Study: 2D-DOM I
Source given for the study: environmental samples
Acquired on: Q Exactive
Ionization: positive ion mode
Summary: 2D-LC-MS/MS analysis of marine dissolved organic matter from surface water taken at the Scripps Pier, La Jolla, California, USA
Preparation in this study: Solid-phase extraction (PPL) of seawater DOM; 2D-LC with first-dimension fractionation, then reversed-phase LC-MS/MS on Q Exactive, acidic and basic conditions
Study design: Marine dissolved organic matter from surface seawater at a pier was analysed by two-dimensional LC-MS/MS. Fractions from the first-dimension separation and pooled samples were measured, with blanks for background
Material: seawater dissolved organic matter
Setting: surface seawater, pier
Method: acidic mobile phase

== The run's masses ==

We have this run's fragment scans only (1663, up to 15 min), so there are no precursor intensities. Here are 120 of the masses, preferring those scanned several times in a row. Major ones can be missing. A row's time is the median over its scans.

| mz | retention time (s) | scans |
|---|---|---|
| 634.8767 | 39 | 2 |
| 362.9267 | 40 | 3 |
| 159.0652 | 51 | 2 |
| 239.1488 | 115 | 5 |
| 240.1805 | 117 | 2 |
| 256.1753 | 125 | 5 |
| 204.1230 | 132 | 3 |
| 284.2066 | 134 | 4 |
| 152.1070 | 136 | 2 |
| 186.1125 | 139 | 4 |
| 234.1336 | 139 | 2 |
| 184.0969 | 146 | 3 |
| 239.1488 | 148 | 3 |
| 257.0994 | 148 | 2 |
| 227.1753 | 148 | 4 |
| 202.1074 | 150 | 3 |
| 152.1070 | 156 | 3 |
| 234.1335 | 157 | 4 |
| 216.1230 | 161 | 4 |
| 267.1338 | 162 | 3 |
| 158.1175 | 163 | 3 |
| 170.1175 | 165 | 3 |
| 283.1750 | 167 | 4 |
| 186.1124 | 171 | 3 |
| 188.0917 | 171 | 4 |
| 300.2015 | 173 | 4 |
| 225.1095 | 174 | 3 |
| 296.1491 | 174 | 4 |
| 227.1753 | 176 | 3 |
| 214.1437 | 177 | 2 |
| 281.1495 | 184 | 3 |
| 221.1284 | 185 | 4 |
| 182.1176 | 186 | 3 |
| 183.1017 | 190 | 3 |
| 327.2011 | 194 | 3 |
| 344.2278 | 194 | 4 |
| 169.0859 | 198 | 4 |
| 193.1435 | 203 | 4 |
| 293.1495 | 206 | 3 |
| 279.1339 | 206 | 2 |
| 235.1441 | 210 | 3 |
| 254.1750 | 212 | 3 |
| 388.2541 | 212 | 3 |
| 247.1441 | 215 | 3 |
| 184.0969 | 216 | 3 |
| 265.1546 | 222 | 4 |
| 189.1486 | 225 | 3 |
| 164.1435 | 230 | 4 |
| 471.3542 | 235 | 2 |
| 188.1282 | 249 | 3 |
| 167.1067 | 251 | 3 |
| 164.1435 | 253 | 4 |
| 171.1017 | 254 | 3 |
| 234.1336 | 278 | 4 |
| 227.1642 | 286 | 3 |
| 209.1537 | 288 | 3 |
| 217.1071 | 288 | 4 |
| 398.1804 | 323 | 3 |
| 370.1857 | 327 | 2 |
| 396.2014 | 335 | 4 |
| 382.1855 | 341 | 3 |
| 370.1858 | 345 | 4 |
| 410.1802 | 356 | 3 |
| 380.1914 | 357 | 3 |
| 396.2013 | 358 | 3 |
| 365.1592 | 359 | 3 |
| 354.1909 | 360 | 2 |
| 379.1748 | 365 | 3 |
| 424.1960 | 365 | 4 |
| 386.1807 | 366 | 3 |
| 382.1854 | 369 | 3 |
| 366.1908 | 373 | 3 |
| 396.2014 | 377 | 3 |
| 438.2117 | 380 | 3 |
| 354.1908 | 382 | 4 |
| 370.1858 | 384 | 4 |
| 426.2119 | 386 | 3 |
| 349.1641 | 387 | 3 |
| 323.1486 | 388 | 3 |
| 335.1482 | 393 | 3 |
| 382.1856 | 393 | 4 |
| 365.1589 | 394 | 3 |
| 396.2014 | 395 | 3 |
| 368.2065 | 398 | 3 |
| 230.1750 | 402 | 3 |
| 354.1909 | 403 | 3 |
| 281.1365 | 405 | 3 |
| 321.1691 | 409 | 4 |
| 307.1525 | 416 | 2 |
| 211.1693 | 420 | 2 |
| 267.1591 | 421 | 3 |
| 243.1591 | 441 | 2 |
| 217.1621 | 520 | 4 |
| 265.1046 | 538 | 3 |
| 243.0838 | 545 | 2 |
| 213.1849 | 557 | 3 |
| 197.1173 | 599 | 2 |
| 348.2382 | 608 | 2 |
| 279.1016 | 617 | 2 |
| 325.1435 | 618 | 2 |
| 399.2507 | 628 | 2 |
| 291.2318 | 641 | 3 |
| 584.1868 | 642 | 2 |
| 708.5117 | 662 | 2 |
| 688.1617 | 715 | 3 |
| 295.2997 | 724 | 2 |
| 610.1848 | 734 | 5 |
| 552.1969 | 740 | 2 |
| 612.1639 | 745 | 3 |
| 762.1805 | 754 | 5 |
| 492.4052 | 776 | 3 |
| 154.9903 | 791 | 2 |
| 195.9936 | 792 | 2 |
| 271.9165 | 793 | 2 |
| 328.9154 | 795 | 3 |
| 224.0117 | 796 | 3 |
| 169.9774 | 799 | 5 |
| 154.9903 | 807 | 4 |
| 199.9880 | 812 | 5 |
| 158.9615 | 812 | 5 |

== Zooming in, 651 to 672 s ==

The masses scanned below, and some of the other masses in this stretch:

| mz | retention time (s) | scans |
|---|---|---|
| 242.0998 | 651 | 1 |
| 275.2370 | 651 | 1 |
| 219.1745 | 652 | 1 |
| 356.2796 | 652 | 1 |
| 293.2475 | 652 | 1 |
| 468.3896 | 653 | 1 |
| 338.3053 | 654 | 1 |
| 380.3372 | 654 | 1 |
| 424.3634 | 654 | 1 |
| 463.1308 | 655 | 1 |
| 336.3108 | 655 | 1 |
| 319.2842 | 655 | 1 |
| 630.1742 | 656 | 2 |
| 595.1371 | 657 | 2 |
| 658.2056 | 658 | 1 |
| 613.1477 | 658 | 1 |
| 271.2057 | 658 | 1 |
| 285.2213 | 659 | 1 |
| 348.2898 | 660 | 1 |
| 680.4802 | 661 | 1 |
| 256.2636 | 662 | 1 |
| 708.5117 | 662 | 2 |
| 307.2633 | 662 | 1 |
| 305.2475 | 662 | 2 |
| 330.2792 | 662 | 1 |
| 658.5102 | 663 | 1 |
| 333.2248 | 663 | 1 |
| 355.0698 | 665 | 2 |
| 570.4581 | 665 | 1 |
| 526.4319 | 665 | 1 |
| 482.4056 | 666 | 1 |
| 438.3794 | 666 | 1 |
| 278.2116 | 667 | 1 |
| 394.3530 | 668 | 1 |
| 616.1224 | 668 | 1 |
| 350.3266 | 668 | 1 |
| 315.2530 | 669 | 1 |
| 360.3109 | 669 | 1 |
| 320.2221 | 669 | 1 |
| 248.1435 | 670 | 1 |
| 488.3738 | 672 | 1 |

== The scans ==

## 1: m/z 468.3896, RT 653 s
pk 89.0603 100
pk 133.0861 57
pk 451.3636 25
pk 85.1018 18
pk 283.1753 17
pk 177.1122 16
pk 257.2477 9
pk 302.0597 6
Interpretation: C24H54NO7+; most likely C24H50O7 as [M+NH4]+. No structure assigned. Class: Organooxygen compounds.
Peak assignments:
- m/z 85.1018 C6H13+
- m/z 257.2477 C16H33O2+
- m/z 283.1753 C12H27O7+
- m/z 451.3636 C24H51O7+ (NH3 lost)
Candidates for C24H50O7 [M+NH4]+, with the chance of each:
- Hexaethylene glycol monododecyl ether, CCCCCCCCCCCCOCCOCCOCCOCCOCCOCCO 0.38
- CCCCCCCCCCC(C)OCCOCCOCCOCCOCCOCCO (in silico) 0.05
- other 0.57

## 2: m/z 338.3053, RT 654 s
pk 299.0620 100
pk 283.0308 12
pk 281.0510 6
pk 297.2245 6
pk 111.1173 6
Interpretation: Likely siloxane background ion.

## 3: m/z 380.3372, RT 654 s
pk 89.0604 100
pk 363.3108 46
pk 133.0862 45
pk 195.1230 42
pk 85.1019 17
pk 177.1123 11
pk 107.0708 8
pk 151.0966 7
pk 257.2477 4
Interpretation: [M+NH4]+ of C20H42O5; probably 3,6,9,12-Tetraoxatetracosan-1-ol, CCCCCCCCCCCCOCCOCCOCCOCCO or a near isomer. Class: Organooxygen compounds.
Peak assignments:
- m/z 85.1019 C6H13+
- m/z 107.0708 C4H11O3+
- m/z 151.0966 C6H15O4+
- m/z 195.1230 C8H19O5+
- m/z 363.3108 C20H43O5+ (NH3 lost)

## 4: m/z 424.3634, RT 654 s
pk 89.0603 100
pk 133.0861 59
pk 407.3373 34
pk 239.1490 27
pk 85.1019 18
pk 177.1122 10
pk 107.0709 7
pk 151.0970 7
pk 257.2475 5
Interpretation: [M+NH4]+ of C22H46O6; probably Laureth-5, CCCCCCCCCCCCOCCOCCOCCOCCOCCO or a near isomer. Class: Organooxygen compounds.
Peak assignments:
- m/z 85.1019 C6H13+
- m/z 107.0709 C4H11O3+
- m/z 151.0970 C6H15O4+
- m/z 239.1490 C10H23O6+
- m/z 407.3373 C22H47O6+ (NH3 lost)

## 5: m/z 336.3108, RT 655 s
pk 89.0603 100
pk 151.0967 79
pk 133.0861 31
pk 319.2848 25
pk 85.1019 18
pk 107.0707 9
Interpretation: [M+NH4]+ of C18H38O4; probably Triethylene Glycol Monododecyl Ether, CCCCCCCCCCCCOCCOCCOCCO or a near isomer. Class: Organooxygen compounds.
Peak assignments:
- m/z 85.1019 C6H13+
- m/z 107.0707 C4H11O3+
- m/z 151.0967 C6H15O4+
- m/z 319.2848 C18H39O4+ (NH3 lost)

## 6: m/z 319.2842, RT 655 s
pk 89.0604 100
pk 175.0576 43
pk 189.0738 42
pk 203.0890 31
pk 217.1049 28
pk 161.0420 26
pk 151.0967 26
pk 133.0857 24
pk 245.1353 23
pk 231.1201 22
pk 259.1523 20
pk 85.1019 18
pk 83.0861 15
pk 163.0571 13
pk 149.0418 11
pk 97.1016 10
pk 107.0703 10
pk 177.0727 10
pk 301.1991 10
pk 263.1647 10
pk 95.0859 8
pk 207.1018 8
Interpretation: Comes out with scan 5, and the two masses fit one molecule, C18H38O4, as [M+NH4]+ there and [M+H]+ here. That would make the ion C18H39O4+.

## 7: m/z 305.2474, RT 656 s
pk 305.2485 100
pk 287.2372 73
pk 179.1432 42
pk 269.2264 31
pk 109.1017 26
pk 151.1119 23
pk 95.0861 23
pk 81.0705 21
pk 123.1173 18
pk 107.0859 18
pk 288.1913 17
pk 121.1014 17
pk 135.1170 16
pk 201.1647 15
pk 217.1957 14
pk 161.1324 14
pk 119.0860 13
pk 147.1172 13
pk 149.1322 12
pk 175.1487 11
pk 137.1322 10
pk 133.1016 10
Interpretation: The ion is C20H33O2+.
Peak assignments:
- m/z 81.0705 C6H9+
- m/z 95.0861 C7H11+
- m/z 107.0859 C8H11+
- m/z 109.1017 C8H13+
- m/z 119.0860 C9H11+
- m/z 121.1014 C9H13+
- m/z 123.1173 C9H15+
- m/z 133.1016 C10H13+
- m/z 135.1170 C10H15+
- m/z 137.1322 C10H17+
- m/z 147.1172 C11H15+
- m/z 149.1322 C11H17+
- m/z 151.1119 C10H15O+
- m/z 161.1324 C12H17+
- m/z 175.1487 C13H19+
- m/z 179.1432 C12H19O+
- m/z 201.1647 C15H21+
- m/z 217.1957 C16H25+ (C4H8O2 lost)
- m/z 269.2264 C20H29+ (2 H2O lost)
- m/z 287.2372 C20H31O+ (H2O lost)
- m/z 305.2485 C20H33O2+ (precursor)

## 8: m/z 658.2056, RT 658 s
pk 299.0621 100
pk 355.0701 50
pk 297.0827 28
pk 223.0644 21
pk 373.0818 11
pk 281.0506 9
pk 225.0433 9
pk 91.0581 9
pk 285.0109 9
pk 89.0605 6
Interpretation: Likely siloxane background ion.

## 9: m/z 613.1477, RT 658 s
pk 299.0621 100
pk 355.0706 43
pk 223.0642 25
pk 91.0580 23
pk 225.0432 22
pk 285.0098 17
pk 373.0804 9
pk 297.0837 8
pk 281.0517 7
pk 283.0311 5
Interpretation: Likely siloxane background ion.

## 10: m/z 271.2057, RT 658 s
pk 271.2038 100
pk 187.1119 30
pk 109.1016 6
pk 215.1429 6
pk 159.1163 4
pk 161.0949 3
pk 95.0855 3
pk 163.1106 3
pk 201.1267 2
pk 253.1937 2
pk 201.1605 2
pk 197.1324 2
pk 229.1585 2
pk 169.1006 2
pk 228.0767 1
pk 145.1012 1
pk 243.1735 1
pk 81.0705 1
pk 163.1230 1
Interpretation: Losses from the precursor: C4H8 to 215.1429. Formula candidates: C19H27O+, score 0.93. Assuming C19H27O+: assigned product ions: 229.1585 C16H21O+, 215.1429 C15H19O+, 197.1324 C15H17+, 187.1119 C13H15O+, 169.1006 C13H13+, 159.1163 C12H15+, 145.1012 C11H13+, 109.1016 C8H13+, 95.0855 C7H11+, 81.0705 C6H9+.

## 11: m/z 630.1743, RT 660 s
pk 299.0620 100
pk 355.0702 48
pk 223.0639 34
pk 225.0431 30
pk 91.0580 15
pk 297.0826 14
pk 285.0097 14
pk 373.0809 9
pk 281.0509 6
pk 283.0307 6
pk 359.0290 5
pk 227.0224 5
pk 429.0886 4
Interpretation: Likely siloxane background ion.

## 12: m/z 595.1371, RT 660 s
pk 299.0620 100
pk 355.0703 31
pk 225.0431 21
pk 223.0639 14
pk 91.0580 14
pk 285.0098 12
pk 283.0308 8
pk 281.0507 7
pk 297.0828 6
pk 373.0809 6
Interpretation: Likely siloxane background ion.

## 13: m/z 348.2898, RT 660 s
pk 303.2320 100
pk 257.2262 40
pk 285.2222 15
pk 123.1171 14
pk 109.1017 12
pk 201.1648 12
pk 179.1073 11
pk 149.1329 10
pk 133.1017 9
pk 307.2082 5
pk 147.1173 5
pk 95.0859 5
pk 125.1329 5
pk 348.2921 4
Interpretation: The ion is C22H38NO2+. Class: Prenol lipids.
Peak assignments:
- m/z 95.0859 C7H11+
- m/z 109.1017 C8H13+
- m/z 123.1171 C9H15+
- m/z 125.1329 C9H17+
- m/z 133.1017 C10H13+
- m/z 147.1173 C11H15+
- m/z 149.1329 C11H17+
- m/z 179.1073 C11H15O2+
- m/z 201.1648 C15H21+
- m/z 257.2262 C19H29+ (C3H9NO2 lost)
- m/z 285.2222 C20H29O+
- m/z 303.2320 C20H31O2+ (C2H7N lost)
- m/z 348.2921 C22H38NO2+ (precursor)

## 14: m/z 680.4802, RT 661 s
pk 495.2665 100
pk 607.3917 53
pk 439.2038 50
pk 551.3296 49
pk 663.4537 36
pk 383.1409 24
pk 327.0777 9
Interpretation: [M+NH4]+ of C42H63O4P, probably Tris(2,4-di-tert-butylphenyl)phosphate, CC(C)(C)c1ccc(OP(=O)(Oc2ccc(C(C)(C)C)cc2C(C)(C)C)Oc2ccc(C(C)(C)C)cc2C(C)(C)C)c(C(C)(C)C)c1. Class: Organic phosphoric acids and derivatives.
Peak assignments:
- m/z 327.0777 C18H16O4P+
- m/z 383.1409 C22H24O4P+
- m/z 439.2038 C26H32O4P+
- m/z 495.2665 C30H40O4P+
- m/z 551.3296 C34H48O4P+
- m/z 607.3917 C38H56O4P+ (C4H11N lost)
- m/z 663.4537 C42H64O4P+ (NH3 lost)
Candidates for C42H63O4P [M+NH4]+, with the chance of each:
- Tris(2,4-di-tert-butylphenyl)phosphate, CC(C)(C)c1ccc(OP(=O)(Oc2ccc(C(C)(C)C)cc2C(C)(C)C)Oc2ccc(C(C)(C)C)cc2C(C)(C)C)c(C(C)(C)C)c1 0.84
- other 0.16

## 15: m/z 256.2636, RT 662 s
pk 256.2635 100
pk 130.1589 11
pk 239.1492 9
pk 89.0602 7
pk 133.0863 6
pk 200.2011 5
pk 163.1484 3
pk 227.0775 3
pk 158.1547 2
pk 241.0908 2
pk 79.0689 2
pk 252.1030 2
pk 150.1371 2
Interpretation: C16H34NO+; most likely C16H33NO as [M+H]+. No structure assigned.

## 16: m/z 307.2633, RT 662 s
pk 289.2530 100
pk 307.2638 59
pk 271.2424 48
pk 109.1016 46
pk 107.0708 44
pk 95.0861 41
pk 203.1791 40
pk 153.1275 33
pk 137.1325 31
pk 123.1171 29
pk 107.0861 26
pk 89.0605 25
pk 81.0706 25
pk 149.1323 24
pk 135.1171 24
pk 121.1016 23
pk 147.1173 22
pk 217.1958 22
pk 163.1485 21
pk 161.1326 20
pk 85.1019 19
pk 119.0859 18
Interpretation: C20H35O2+; most likely C20H34O2 as [M+H]+. No structure assigned.
Peak assignments:
- m/z 81.0706 C6H9+
- m/z 85.1019 C6H13+
- m/z 95.0861 C7H11+
- m/z 107.0861 C8H11+
- m/z 109.1016 C8H13+
- m/z 119.0859 C9H11+
- m/z 121.1016 C9H13+
- m/z 123.1171 C9H15+
- m/z 135.1171 C10H15+
- m/z 137.1325 C10H17+
- m/z 147.1173 C11H15+
- m/z 149.1323 C11H17+
- m/z 153.1275 C10H17O+
- m/z 161.1326 C12H17+
- m/z 163.1485 C12H19+
- m/z 203.1791 C15H23+
- m/z 217.1958 C16H25+ (C4H10O2 lost)
- m/z 271.2424 C20H31+ (2 H2O lost)
- m/z 289.2530 C20H33O+ (H2O lost)
- m/z 307.2638 C20H35O2+ (precursor)

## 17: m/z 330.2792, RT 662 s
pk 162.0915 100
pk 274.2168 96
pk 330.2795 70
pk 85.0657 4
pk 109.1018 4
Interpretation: The ion is C22H36NO+.
Peak assignments:
- m/z 85.0657 C5H9O+
- m/z 109.1018 C8H13+
- m/z 162.0915 C10H12NO+
- m/z 274.2168 C18H28NO+ (C4H8 lost)
- m/z 330.2795 C22H36NO+ (precursor)

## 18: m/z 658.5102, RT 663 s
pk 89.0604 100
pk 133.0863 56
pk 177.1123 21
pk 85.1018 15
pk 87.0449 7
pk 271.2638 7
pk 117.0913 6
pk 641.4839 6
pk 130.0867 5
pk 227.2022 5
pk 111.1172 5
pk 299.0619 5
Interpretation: [M+NH4]+ of C33H68O11; a weak lead is C13-Alcohol-10-ethoxylate, CCCCCCCCCCCCCOCCOCCOCCOCCOCCOCCOCCOCCOCCOCCO or something close to it. Class: Organooxygen compounds.
Peak assignments:
- m/z 85.1018 C6H13+
- m/z 87.0449 C4H7O2+
- m/z 89.0604 C4H9O2+
- m/z 111.1172 C8H15+
- m/z 117.0913 C6H13O2+
- m/z 133.0863 C6H13O3+
- m/z 177.1123 C8H17O4+
- m/z 271.2638 C17H35O2+
- m/z 641.4839 C33H69O11+ (NH3 lost)
Candidates for C33H68O11 [M+NH4]+, with the chance of each:
- C13-Alcohol-10-ethoxylate, CCCCCCCCCCCCCOCCOCCOCCOCCOCCOCCOCCOCCOCCOCCO 0.41
- CC(C)CCCCCCCCCCOCCOCCOCCOCCOCCOCCOCCOCCOCCOCCO 0.05
- other 0.54

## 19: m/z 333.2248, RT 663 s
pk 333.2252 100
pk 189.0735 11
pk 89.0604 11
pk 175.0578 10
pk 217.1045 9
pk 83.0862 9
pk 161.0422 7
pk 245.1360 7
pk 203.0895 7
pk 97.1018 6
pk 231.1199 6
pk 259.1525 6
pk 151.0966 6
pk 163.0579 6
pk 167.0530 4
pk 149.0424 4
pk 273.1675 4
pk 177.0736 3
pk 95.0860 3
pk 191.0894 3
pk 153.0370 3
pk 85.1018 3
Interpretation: Low-mass fragments fit 151.0966 C6H15O4+, 97.1018 C7H13+, 95.0860 C7H11+.

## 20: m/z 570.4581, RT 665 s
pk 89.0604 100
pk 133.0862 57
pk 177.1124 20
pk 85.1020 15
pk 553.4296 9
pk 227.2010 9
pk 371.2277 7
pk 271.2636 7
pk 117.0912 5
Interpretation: C29H64NO9+; most likely C29H60O9 as [M+NH4]+. No structure assigned. Class: Organooxygen compounds.
Peak assignments:
- m/z 85.1020 C6H13+
- m/z 89.0604 C4H9O2+
- m/z 117.0912 C6H13O2+
- m/z 133.0862 C6H13O3+
- m/z 177.1124 C8H17O4+
- m/z 227.2010 C14H27O2+
- m/z 271.2636 C17H35O2+
- m/z 371.2277 C16H35O9+
Candidates for C29H60O9 [M+NH4]+, with the chance of each:
- CCCCCCCCCCCC(C)OCCOCCOCCOCCOCCOCCOCCOCCO 0.26
- CCCCCCCCCCCCCOCCOCCOCCOCCOCCOCCOCCOCCO 0.14
- CCCCCCCCCCC(CC)OCCOCCOCCOCCOCCOCCOCCOCCO (in silico) 0.04
- CCCCCCC(CCCCCC)OCCOCCOCCOCCOCCOCCOCCOCCO (in silico) 0.03
- other 0.53

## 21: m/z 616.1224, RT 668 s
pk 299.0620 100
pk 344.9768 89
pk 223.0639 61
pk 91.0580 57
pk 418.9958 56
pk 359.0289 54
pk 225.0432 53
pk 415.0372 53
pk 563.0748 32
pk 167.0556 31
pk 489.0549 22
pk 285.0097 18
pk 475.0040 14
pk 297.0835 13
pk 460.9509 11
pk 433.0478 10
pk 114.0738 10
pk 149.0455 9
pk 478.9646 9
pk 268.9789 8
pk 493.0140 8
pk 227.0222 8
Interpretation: Likely siloxane background ion.

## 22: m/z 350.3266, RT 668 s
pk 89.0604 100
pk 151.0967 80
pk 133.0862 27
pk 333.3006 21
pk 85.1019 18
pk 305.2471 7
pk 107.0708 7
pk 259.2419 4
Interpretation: [M+NH4]+ of C19H40O4; a weak lead is 2-[2-(2-tridecoxyethoxy)ethoxy]ethanol, CCCCCCCCCCCCCOCCOCCOCCO or something close to it. Class: Organooxygen compounds.
Peak assignments:
- m/z 85.1019 C6H13+
- m/z 107.0708 C4H11O3+
- m/z 151.0967 C6H15O4+
- m/z 333.3006 C19H41O4+ (NH3 lost)

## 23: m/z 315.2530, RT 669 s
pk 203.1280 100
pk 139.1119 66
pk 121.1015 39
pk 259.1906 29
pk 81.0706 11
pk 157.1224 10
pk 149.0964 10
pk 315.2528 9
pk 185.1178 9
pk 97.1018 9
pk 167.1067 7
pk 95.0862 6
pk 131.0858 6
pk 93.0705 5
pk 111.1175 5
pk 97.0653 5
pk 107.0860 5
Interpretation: Neutral formula C18H34O4 ([M+H]+); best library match Dibutyl sebacate, SMILES C(C)CCOC(=O)CCCCCCCCC(=O)OCCCC. Class: Lipids and lipid-like molecules > Fatty Acyls.
Peak assignments:
- m/z 81.0706 C6H9+
- m/z 93.0705 C7H9+
- m/z 97.0653 C6H9O+
- m/z 97.1018 C7H13+
- m/z 107.0860 C8H11+
- m/z 111.1175 C8H15+
- m/z 121.1015 C9H13+
- m/z 131.0858 C10H11+
- m/z 139.1119 C9H15O+
- m/z 149.0964 C10H13O+
- m/z 157.1224 C9H17O2+ from *CCCCC(=O)OCCCC
- m/z 167.1067 C10H15O2+
- m/z 185.1178 C10H17O3+
- m/z 203.1280 C10H19O4+
- m/z 259.1906 C14H27O4+ from *OC(=O)CCCCCCCCC(=O)OCCCC
- m/z 315.2528 C18H35O4+ (precursor)

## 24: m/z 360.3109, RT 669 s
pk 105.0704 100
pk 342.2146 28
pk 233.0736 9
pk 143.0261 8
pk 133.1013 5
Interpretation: The ion is C20H42NO4+. Another ion of the same compound would help confirm this.
Peak assignments:
- m/z 105.0704 C8H9+
- m/z 133.1013 C10H13+

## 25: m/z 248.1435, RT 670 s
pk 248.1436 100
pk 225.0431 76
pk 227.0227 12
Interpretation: Likely siloxane background ion.

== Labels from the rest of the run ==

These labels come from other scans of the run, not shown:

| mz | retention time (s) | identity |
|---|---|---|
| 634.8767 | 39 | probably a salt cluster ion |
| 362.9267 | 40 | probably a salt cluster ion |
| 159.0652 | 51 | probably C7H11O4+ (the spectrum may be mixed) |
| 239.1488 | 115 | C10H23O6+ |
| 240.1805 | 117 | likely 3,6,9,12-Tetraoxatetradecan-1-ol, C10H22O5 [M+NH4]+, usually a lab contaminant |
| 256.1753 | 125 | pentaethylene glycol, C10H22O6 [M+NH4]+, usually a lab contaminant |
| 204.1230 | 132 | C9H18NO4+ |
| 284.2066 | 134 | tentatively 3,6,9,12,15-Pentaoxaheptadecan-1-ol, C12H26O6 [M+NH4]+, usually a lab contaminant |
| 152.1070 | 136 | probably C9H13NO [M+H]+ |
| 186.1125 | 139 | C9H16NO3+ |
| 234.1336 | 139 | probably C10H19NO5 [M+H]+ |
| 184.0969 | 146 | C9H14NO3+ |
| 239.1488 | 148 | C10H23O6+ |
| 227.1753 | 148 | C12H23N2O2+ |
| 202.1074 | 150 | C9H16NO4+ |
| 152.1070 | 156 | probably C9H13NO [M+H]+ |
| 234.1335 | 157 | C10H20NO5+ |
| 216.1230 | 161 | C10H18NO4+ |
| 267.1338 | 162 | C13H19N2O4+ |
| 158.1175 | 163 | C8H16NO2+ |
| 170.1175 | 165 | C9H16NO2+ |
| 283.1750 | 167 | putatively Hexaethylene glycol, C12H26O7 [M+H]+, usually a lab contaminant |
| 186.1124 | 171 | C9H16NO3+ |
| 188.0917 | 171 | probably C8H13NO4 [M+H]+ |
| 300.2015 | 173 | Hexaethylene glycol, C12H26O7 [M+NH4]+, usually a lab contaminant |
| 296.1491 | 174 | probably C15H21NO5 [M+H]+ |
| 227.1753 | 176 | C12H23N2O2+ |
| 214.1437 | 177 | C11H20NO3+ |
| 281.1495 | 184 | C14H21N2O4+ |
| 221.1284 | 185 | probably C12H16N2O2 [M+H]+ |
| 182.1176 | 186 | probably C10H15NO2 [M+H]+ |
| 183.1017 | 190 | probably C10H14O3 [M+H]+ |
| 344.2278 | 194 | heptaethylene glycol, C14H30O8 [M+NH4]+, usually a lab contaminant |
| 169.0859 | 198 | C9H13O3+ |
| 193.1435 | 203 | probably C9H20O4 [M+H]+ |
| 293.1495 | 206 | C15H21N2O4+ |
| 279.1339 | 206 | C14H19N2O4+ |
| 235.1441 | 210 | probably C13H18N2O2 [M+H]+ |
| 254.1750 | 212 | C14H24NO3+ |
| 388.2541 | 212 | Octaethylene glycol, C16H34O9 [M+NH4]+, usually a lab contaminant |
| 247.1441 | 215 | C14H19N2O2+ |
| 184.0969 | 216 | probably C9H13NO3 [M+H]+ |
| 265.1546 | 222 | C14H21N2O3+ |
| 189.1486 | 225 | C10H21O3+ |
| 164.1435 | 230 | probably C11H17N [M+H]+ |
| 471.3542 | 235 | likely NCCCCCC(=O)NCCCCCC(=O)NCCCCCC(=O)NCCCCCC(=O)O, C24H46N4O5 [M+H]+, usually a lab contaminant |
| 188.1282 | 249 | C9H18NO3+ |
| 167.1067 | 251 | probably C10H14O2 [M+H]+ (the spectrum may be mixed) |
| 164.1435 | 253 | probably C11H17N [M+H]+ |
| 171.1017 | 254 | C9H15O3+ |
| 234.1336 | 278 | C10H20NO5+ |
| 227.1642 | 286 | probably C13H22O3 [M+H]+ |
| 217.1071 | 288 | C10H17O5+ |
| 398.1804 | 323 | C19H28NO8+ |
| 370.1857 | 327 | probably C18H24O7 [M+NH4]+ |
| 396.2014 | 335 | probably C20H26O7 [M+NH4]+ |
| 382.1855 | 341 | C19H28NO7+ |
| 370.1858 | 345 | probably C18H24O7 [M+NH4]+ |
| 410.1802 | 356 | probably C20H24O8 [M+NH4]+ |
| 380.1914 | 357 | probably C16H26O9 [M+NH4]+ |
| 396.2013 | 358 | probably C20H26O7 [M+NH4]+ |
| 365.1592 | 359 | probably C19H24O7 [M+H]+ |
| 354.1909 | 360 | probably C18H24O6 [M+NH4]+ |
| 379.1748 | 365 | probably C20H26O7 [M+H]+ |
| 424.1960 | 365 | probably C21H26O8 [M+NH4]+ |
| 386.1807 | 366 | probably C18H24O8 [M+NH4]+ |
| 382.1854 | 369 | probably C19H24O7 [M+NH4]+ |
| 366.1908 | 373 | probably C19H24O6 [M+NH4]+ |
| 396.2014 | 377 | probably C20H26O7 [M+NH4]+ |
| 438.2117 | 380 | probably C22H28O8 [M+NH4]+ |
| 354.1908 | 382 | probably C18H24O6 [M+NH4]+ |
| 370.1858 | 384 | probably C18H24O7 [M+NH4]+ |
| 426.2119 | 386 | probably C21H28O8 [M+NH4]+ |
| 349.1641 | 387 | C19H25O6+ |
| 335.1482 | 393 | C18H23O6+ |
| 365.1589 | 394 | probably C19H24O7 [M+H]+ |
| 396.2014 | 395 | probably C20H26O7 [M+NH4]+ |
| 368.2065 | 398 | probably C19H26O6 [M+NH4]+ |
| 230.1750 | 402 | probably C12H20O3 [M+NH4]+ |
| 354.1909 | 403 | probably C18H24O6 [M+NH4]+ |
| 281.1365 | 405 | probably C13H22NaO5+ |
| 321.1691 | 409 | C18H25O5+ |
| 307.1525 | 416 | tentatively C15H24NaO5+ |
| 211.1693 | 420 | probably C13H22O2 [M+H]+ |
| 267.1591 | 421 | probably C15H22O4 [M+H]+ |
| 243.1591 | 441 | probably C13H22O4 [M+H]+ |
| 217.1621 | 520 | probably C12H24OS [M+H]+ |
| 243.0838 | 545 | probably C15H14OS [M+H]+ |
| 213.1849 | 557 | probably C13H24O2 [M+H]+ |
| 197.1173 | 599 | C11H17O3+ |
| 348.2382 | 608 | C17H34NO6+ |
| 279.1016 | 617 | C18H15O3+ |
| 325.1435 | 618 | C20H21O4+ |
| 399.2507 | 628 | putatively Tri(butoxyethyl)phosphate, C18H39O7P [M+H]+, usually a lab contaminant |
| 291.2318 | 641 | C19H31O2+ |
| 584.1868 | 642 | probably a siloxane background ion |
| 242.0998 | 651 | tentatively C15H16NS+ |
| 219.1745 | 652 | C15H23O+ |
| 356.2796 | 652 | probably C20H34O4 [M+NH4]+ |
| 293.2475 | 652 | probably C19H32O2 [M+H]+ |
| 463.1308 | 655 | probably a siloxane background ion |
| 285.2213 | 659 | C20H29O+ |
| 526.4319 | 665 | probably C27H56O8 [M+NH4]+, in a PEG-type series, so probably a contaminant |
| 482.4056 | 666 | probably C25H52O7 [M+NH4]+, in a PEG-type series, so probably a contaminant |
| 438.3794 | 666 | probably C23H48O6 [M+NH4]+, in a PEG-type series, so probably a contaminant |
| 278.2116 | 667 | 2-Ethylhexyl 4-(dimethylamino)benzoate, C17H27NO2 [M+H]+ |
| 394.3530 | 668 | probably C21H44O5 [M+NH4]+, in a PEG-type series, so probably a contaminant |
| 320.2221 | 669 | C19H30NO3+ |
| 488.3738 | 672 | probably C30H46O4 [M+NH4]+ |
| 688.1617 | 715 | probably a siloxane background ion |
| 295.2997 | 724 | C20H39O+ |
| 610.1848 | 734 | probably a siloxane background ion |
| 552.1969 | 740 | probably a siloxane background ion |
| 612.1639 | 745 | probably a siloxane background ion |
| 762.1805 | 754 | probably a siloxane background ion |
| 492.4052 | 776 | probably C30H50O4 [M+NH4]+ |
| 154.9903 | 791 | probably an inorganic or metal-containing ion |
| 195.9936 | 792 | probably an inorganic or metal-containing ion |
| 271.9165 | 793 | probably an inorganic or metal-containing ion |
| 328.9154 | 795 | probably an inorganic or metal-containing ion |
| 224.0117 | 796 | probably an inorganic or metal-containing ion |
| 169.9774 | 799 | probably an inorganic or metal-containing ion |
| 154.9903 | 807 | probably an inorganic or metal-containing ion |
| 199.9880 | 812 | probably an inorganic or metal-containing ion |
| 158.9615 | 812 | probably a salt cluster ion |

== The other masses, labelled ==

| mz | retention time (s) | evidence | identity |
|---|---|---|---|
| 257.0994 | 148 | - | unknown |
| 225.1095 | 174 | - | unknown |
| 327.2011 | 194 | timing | probably [M+H]+ of the molecule that gives 344.2278 (heptaethylene glycol), usually a lab contaminant |
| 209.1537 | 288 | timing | probably [M+H-H2O]+ of the molecule that gives 227.1642 (C13H22O3) |
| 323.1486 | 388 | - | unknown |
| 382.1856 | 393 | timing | probably [M+NH4]+ of the molecule that gives 365.1589 (C19H24O7) |
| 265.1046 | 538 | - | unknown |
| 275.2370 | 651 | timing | probably [M+H-H2O]+ of the molecule that gives 293.2475 (C19H32O2) |
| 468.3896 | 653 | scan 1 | probably C24H50O7 [M+NH4]+ |
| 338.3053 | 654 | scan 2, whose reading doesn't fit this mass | unknown |
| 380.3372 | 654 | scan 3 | likely 3,6,9,12-Tetraoxatetracosan-1-ol or an isomer, C20H42O5 [M+NH4]+, usually a lab contaminant |
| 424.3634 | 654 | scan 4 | likely Laureth-5 or an isomer, C22H46O6 [M+NH4]+, usually a lab contaminant |
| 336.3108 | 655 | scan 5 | likely Triethylene Glycol Monododecyl Ether or an isomer, C18H38O4 [M+NH4]+, usually a lab contaminant |
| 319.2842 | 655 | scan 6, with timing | probably [M+H]+ of the molecule that gives 336.3108 (likely Triethylene Glycol Monododecyl Ether or an isomer), usually a lab contaminant |
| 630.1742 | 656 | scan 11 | probably a siloxane background ion |
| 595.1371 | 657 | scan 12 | probably a siloxane background ion |
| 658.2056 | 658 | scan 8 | probably a siloxane background ion |
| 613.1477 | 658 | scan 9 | probably a siloxane background ion |
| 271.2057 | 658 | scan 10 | unknown |
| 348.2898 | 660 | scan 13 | C22H38NO2+ |
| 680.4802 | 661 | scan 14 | likely Tris(2,4-di-tert-butylphenyl)phosphate, C42H63O4P [M+NH4]+, usually a lab contaminant |
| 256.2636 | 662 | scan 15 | probably C16H33NO [M+H]+ |
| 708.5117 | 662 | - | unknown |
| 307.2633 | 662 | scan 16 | probably C20H34O2 [M+H]+ |
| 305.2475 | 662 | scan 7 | C20H33O2+ |
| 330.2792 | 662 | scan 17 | C22H36NO+ |
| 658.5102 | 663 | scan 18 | tentatively C13-Alcohol-10-ethoxylate or an isomer, C33H68O11 [M+NH4]+, usually a lab contaminant |
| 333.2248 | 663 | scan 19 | unknown |
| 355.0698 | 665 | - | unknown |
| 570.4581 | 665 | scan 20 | probably C29H60O9 [M+NH4]+, in a PEG-type series, so probably a contaminant |
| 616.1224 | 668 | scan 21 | probably a siloxane background ion |
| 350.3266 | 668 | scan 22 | tentatively 2-[2-(2-tridecoxyethoxy)ethoxy]ethanol or an isomer, C19H40O4 [M+NH4]+, usually a lab contaminant |
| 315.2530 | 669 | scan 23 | putatively Dibutyl sebacate, C18H34O4 [M+H]+, usually a lab contaminant |
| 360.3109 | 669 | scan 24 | probably C20H42NO4+ |
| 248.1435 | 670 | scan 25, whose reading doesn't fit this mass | unknown |

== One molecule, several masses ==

- At 194 s, 2 masses probably come from one molecule, heptaethylene glycol (C14H30O8), usually a lab contaminant: 344.2278 [M+NH4]+ and 327.2011 [M+H]+.
- At 286 s, 2 masses probably come from one molecule, C13H22O3: 227.1642 [M+H]+ and 209.1537 [M+H-H2O]+.
- At 394 s, 2 masses probably come from one molecule, C19H24O7: 365.1589 [M+H]+ and 382.1856 [M+NH4]+.
- At 652 s, 2 masses probably come from one molecule, C19H32O2: 293.2475 [M+H]+ and 275.2370 [M+H-H2O]+.
- At 655 s, 2 masses probably come from one molecule, likely Triethylene Glycol Monododecyl Ether or an isomer (C18H38O4), usually a lab contaminant: 336.3108 [M+NH4]+ and 319.2842 [M+H]+.